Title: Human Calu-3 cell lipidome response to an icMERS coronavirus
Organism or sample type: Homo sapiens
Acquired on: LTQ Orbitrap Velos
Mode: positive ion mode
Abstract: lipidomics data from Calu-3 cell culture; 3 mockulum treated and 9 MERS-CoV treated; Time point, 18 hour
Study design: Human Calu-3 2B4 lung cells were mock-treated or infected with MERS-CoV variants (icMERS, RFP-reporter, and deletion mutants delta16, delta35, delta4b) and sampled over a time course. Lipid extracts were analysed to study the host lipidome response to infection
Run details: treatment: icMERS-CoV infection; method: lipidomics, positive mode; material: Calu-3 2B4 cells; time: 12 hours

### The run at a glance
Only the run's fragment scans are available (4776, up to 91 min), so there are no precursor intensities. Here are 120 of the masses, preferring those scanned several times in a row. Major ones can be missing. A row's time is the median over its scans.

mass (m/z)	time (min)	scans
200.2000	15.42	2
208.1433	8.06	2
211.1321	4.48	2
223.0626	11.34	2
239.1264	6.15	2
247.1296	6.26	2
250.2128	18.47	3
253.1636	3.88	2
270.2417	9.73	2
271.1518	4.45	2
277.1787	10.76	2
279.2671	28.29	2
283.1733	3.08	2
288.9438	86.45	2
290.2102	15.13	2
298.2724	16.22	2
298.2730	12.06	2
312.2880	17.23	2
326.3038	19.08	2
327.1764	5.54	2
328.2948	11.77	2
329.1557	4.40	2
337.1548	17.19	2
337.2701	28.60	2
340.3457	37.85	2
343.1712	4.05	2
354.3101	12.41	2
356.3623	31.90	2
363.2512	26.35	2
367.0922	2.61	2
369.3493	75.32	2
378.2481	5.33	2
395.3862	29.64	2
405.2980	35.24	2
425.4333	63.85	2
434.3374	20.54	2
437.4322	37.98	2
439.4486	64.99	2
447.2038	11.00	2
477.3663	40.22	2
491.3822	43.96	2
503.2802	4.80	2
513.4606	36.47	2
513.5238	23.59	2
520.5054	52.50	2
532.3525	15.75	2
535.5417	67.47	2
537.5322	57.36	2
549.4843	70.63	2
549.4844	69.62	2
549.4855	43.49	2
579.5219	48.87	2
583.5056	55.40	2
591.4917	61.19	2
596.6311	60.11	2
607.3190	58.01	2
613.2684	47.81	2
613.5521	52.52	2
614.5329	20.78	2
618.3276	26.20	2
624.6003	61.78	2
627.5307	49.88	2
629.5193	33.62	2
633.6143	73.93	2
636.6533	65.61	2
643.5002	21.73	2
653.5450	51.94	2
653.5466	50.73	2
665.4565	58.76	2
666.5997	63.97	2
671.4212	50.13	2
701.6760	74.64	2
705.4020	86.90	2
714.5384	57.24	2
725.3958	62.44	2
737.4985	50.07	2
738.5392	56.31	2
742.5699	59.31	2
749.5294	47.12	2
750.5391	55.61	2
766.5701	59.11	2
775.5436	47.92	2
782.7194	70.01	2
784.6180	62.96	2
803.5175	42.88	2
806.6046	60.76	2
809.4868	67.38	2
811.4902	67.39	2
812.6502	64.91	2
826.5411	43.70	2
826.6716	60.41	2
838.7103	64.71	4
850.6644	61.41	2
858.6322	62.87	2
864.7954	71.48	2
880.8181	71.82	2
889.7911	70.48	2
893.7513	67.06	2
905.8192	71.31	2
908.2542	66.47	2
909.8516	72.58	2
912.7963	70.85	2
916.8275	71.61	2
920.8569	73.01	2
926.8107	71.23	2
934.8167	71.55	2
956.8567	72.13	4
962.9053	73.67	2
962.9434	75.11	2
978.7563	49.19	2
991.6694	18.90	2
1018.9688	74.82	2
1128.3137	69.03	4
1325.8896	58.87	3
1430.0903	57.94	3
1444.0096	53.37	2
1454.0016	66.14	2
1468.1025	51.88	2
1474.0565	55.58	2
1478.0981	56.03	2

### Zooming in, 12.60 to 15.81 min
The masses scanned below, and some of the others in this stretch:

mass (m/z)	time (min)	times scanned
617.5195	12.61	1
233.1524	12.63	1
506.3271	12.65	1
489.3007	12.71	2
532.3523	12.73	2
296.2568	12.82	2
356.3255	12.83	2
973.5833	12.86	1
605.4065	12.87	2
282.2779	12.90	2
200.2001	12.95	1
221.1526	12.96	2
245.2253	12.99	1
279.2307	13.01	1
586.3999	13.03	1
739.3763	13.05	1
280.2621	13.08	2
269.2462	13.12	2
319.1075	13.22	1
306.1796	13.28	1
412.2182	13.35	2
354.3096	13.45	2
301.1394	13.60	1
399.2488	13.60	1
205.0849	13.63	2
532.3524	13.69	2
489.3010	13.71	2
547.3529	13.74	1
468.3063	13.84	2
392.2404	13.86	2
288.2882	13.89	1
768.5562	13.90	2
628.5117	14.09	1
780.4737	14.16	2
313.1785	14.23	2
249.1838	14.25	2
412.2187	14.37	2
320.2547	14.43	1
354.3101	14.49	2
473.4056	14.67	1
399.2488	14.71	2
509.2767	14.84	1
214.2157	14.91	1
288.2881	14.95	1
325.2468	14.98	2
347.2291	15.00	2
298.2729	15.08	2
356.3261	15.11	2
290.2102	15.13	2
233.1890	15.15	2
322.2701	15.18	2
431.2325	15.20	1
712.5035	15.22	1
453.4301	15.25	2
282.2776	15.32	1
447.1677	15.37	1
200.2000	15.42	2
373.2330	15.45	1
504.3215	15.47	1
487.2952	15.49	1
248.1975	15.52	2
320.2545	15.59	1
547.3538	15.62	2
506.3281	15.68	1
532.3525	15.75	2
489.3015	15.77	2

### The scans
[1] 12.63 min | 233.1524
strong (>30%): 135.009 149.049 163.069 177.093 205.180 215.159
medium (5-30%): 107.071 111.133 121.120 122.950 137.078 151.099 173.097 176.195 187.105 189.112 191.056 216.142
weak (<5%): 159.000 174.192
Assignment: Composition C15H21O2+; not identified further. A better scan would help confirm this. Some main peaks are unassigned, so the spectrum may be mixed.

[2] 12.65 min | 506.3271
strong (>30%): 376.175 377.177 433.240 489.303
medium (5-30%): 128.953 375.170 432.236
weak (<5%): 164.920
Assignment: Losses from the precursor: NH3 to 489.303. Ranked ion formulas (unconfirmed): C29H48NO4S+, score 0.55; C23H49NNaO9+, score 0.16. Assuming C29H48NO4S+: assigned product ions: 489.303 C29H45O4S+, 433.240 C25H37O4S+, 377.177 C21H29O4S+.

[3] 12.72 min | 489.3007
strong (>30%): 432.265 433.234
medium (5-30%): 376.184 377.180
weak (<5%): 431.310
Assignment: Ion formula probably C29H44O4P+. The selected precursor is its M+2 isotope peak.

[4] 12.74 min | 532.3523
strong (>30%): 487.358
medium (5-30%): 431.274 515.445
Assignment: Ranked ion formulas (unconfirmed): C31H51NO4P+, score 0.60. Top candidate: [M+H]+ of C31H50NO4P.

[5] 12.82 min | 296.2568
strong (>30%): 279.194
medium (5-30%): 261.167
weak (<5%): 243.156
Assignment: Ion formula probably C18H34NO2+. Some main peaks are unassigned, so the spectrum may be mixed.

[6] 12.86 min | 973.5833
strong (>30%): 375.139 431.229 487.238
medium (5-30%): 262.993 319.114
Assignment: C58H87O8P2+; most likely C29H43O4P as [2M+H]+. No structure assigned. Another ion of the same compound would help confirm this.
Fragment ions: 375.139 C27H19O2+

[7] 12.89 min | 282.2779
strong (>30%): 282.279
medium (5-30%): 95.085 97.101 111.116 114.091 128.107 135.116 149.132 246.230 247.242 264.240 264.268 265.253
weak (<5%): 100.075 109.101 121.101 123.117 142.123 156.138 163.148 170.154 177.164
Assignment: Tentatively the lipid FA 18:1 amide (C18H35NO, [M+H]+).
Fragment ions: 95.085 C7H11+; 97.101 C7H13+; 100.075 C5H10NO+; 109.101 C8H13+; 111.116 C8H15+; 114.091 C6H12NO+; 121.101 C9H13+; 123.117 C9H15+; 128.107 C7H14NO+; 135.116 C10H15+; 142.123 C8H16NO+; 149.132 C11H17+; 156.138 C9H18NO+; 170.154 C10H20NO+; 247.242 C18H31+; 264.268 C18H34N+; 265.253 C18H33O+; 282.279 precursor

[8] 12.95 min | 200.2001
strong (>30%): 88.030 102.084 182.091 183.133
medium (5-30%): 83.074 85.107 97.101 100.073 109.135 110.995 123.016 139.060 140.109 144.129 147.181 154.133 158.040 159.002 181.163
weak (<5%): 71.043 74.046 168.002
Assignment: Ion formula probably C12H26NO+. Some main peaks are unassigned, so the spectrum may be mixed.

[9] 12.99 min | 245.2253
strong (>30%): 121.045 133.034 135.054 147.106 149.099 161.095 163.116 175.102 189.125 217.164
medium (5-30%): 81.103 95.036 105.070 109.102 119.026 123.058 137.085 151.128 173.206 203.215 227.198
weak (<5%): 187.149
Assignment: Composition C18H29+; not identified further. A better scan would help confirm this. Some main peaks are unassigned, so the spectrum may be mixed.

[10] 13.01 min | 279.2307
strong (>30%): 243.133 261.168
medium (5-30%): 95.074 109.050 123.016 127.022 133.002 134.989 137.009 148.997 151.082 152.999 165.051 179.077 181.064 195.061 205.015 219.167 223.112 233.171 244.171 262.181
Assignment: Ion formula probably C18H31O2+. Some main peaks are unassigned, so the spectrum may be mixed.

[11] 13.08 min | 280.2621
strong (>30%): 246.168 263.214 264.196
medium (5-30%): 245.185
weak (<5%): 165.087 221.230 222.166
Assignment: Ion formula probably C18H34NO+. Some main peaks are unassigned, so the spectrum may be mixed.

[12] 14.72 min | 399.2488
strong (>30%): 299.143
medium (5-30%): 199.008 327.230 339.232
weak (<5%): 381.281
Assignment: Ion formula probably C18H40O7P+. A better scan would help confirm this. Some main peaks are unassigned, so the spectrum may be mixed.

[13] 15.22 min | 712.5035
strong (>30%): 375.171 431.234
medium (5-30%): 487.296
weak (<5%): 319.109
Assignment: Ranked ion formulas (unconfirmed): C43H71NO5P+, score 0.18.

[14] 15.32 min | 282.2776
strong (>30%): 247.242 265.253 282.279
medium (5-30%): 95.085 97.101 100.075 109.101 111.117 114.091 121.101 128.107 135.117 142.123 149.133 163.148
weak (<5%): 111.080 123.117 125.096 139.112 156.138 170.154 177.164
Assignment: Tentatively the lipid FA 18:1 amide (C18H35NO, [M+H]+).
Fragment ions: 95.085 C7H11+; 97.101 C7H13+; 100.075 C5H10NO+; 109.101 C8H13+; 111.080 C7H11O+; 111.117 C8H15+; 114.091 C6H12NO+; 121.101 C9H13+; 123.117 C9H15+; 125.096 C8H13O+; 128.107 C7H14NO+; 135.117 C10H15+; 139.112 C9H15O+; 142.123 C8H16NO+; 149.133 C11H17+; 156.138 C9H18NO+; 170.154 C10H20NO+; 247.242 C18H31+; 265.253 C18H33O+; 282.279 precursor

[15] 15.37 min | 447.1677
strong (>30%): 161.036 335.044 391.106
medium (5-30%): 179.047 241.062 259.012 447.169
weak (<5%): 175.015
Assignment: Losses from the precursor: C4H8 to 391.106. Ranked ion formulas (unconfirmed): C20H33O7P2+, score 0.36.

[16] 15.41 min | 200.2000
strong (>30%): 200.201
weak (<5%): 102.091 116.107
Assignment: C12H26NO+; most likely C12H25NO as [M+H]+. No structure assigned.
Ranked candidates for C12H25NO [M+H]+: 0.22 Dodecanamide, CCCCCCCCCCCC(N)=O; 0.08 N,N-Dimethyldecanamide, CCCCCCCCCC(=O)N(C)C; 0.70 not listed
Fragment ions: 102.091 C5H12NO+; 116.107 C6H14NO+; 200.201 precursor

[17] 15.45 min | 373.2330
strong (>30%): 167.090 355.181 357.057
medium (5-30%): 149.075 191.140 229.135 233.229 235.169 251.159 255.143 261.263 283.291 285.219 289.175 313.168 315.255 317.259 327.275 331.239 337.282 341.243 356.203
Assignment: Ion formula probably C21H34NaO4+. A better scan would help confirm this. Some main peaks are unassigned, so the spectrum may be mixed.

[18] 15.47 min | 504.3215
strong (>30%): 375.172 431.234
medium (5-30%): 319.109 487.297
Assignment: Ion formula probably C29H47NO4P+.
Ranked candidates for C29H43O4P [M+NH4]+: 0.47 CC(C)(C)c1cc2c(c(C(C)(C)C)c1)OP(=O)(O)Oc1c(cc(C(C)(C)C)cc1C(C)(C)C)C2; 0.53 not listed
Fragment ions: 319.109 C17H20O4P+; 375.172 C21H28O4P+; 431.234 C25H36O4P+; 487.297 C29H44O4P+

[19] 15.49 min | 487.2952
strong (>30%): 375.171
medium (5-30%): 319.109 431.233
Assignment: Tentatively CC(C)(C)c1cc2c(c(C(C)(C)C)c1)OP(=O)(O)Oc1c(cc(C(C)(C)C)cc1C(C)(C)C)C2 (C29H43O4P, [M+H]+). Likely class: Organic phosphoric acids and derivatives.
Ranked candidates for C29H43O4P [M+H]+: 0.54 CC(C)(C)c1cc2c(c(C(C)(C)C)c1)OP(=O)(O)Oc1c(cc(C(C)(C)C)cc1C(C)(C)C)C2; 0.04 CC(C)(C)c1ccc2c(C(C)(C)C)c1Cc1c(C(C)(C)C)ccc(c1C(C)(C)C)OP(=O)(O)O2; 0.04 COP1(=O)Oc2c(cc(C(C)(C)C)cc2C(C)(C)C)-c2cc(C(C)(C)C)cc(C(C)(C)C)c2O1; 0.04 CC(C)(C)c1cc2c(c(C(C)(C)C)c1)Cc1c(cc(C(C)(C)C)cc1C(C)(C)C)OP(=O)(O)O2; 0.34 not listed
Fragment ions: 319.109 C17H20O4P+; 375.171 C21H28O4P+; 431.233 C25H36O4P+

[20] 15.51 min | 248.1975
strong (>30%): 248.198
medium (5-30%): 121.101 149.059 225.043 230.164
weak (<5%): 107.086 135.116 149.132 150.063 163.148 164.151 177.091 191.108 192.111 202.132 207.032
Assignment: Composition C14H27NNaO+; not identified further. Another ion of the same compound would help confirm this.

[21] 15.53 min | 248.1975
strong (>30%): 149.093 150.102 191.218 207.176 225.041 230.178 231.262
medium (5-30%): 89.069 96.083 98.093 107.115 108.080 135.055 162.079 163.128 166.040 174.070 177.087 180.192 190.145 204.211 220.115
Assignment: Ion formula probably C14H27NNaO+. Another ion of the same compound would help confirm this. Some main peaks are unassigned, so the spectrum may be mixed.

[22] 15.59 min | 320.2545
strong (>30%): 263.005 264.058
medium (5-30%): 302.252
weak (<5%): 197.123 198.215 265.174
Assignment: Composition C18H35NNaO2+; not identified further. Another ion of the same compound would help confirm this. Some main peaks are unassigned, so the spectrum may be mixed.

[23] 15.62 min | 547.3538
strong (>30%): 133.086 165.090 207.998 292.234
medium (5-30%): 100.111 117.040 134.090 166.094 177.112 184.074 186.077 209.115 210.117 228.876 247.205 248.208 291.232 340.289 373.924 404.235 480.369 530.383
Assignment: Small ions: 133.086 C6H13O3+, 100.111 C6H14N+.

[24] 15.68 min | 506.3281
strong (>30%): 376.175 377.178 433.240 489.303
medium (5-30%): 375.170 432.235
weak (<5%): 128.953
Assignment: Losses from the precursor: NH3 to 489.303.

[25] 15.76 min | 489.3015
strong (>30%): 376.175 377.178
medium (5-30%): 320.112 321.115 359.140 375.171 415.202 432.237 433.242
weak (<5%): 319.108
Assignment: Ion formula probably C29H44O4P+. The selected precursor is its M+2 isotope peak.

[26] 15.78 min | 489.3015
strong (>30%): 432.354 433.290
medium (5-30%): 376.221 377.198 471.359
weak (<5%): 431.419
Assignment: Ion formula probably C29H44O4P+. The selected precursor is its M+2 isotope peak.

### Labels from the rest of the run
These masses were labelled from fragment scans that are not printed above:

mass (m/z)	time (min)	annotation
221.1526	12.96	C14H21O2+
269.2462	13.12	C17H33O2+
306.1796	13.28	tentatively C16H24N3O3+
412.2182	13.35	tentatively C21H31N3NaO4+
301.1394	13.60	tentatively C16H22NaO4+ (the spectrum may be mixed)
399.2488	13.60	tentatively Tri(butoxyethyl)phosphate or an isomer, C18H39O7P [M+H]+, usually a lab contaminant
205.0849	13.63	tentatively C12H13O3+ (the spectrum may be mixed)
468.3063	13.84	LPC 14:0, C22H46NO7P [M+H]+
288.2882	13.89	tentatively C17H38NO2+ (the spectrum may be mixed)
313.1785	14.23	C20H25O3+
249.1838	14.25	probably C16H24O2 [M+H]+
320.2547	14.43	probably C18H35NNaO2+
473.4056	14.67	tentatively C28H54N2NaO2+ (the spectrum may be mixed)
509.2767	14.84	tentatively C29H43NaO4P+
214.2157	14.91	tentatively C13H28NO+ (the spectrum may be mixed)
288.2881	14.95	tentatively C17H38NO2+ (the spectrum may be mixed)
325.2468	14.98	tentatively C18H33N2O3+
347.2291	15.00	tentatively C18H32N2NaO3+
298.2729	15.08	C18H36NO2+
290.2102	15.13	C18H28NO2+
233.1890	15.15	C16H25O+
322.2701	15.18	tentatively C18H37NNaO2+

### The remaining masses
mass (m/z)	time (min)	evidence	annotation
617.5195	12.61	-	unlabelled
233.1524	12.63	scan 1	probably C15H21O2+ (the spectrum may be mixed)
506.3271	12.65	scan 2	unlabelled
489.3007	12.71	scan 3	perhaps an isotope peak of C29H44O4P+
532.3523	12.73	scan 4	unlabelled
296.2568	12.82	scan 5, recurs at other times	tentatively C18H34NO2+ (the spectrum may be mixed) (perhaps background, or a peak's tail)
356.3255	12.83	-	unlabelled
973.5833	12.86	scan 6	probably C29H43O4P [2M+H]+
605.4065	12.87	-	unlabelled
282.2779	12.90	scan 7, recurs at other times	tentatively FA 18:1 amide, C18H35NO [M+H]+, usually a lab contaminant (perhaps background, or a peak's tail)
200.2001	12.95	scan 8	tentatively C12H26NO+ (the spectrum may be mixed)
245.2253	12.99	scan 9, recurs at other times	probably C18H29+ (the spectrum may be mixed) (perhaps background, or a peak's tail)
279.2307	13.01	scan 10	tentatively C18H31O2+ (the spectrum may be mixed)
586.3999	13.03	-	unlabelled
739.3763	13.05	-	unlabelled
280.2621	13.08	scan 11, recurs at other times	tentatively C18H34NO+ (the spectrum may be mixed) (perhaps background, or a peak's tail)
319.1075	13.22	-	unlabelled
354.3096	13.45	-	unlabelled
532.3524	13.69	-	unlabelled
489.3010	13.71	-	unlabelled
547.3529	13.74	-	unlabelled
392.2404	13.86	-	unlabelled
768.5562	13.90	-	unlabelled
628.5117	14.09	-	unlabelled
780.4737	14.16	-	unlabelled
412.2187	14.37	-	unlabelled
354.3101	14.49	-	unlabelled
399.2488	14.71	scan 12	tentatively C18H40O7P+ (the spectrum may be mixed)
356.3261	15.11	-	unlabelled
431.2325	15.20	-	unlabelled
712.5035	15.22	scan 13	unlabelled
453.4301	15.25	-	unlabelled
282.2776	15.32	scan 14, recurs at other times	tentatively FA 18:1 amide, C18H35NO [M+H]+, usually a lab contaminant (perhaps background, or a peak's tail)
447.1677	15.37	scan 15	unlabelled
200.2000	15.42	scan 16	probably C12H25NO [M+H]+
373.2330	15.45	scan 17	tentatively C21H34NaO4+ (the spectrum may be mixed)
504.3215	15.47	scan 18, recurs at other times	tentatively C29H47NO4P+ (perhaps background, or a peak's tail)
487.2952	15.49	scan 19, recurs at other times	tentatively CC(C)(C)c1cc2c(c(C(C)(C)C)c1)OP(=O)(O)Oc1c(cc(C(C)(C)C)cc1C(C)(C)C)C2, C29H43O4P [M+H]+, usually a lab contaminant (perhaps background, or a peak's tail)
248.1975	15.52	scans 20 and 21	probably C14H27NNaO+
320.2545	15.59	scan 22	probably C18H35NNaO2+ (the spectrum may be mixed)
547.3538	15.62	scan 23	unlabelled
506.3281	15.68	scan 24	unlabelled
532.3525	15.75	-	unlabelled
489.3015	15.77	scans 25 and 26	perhaps an isotope peak of C29H44O4P+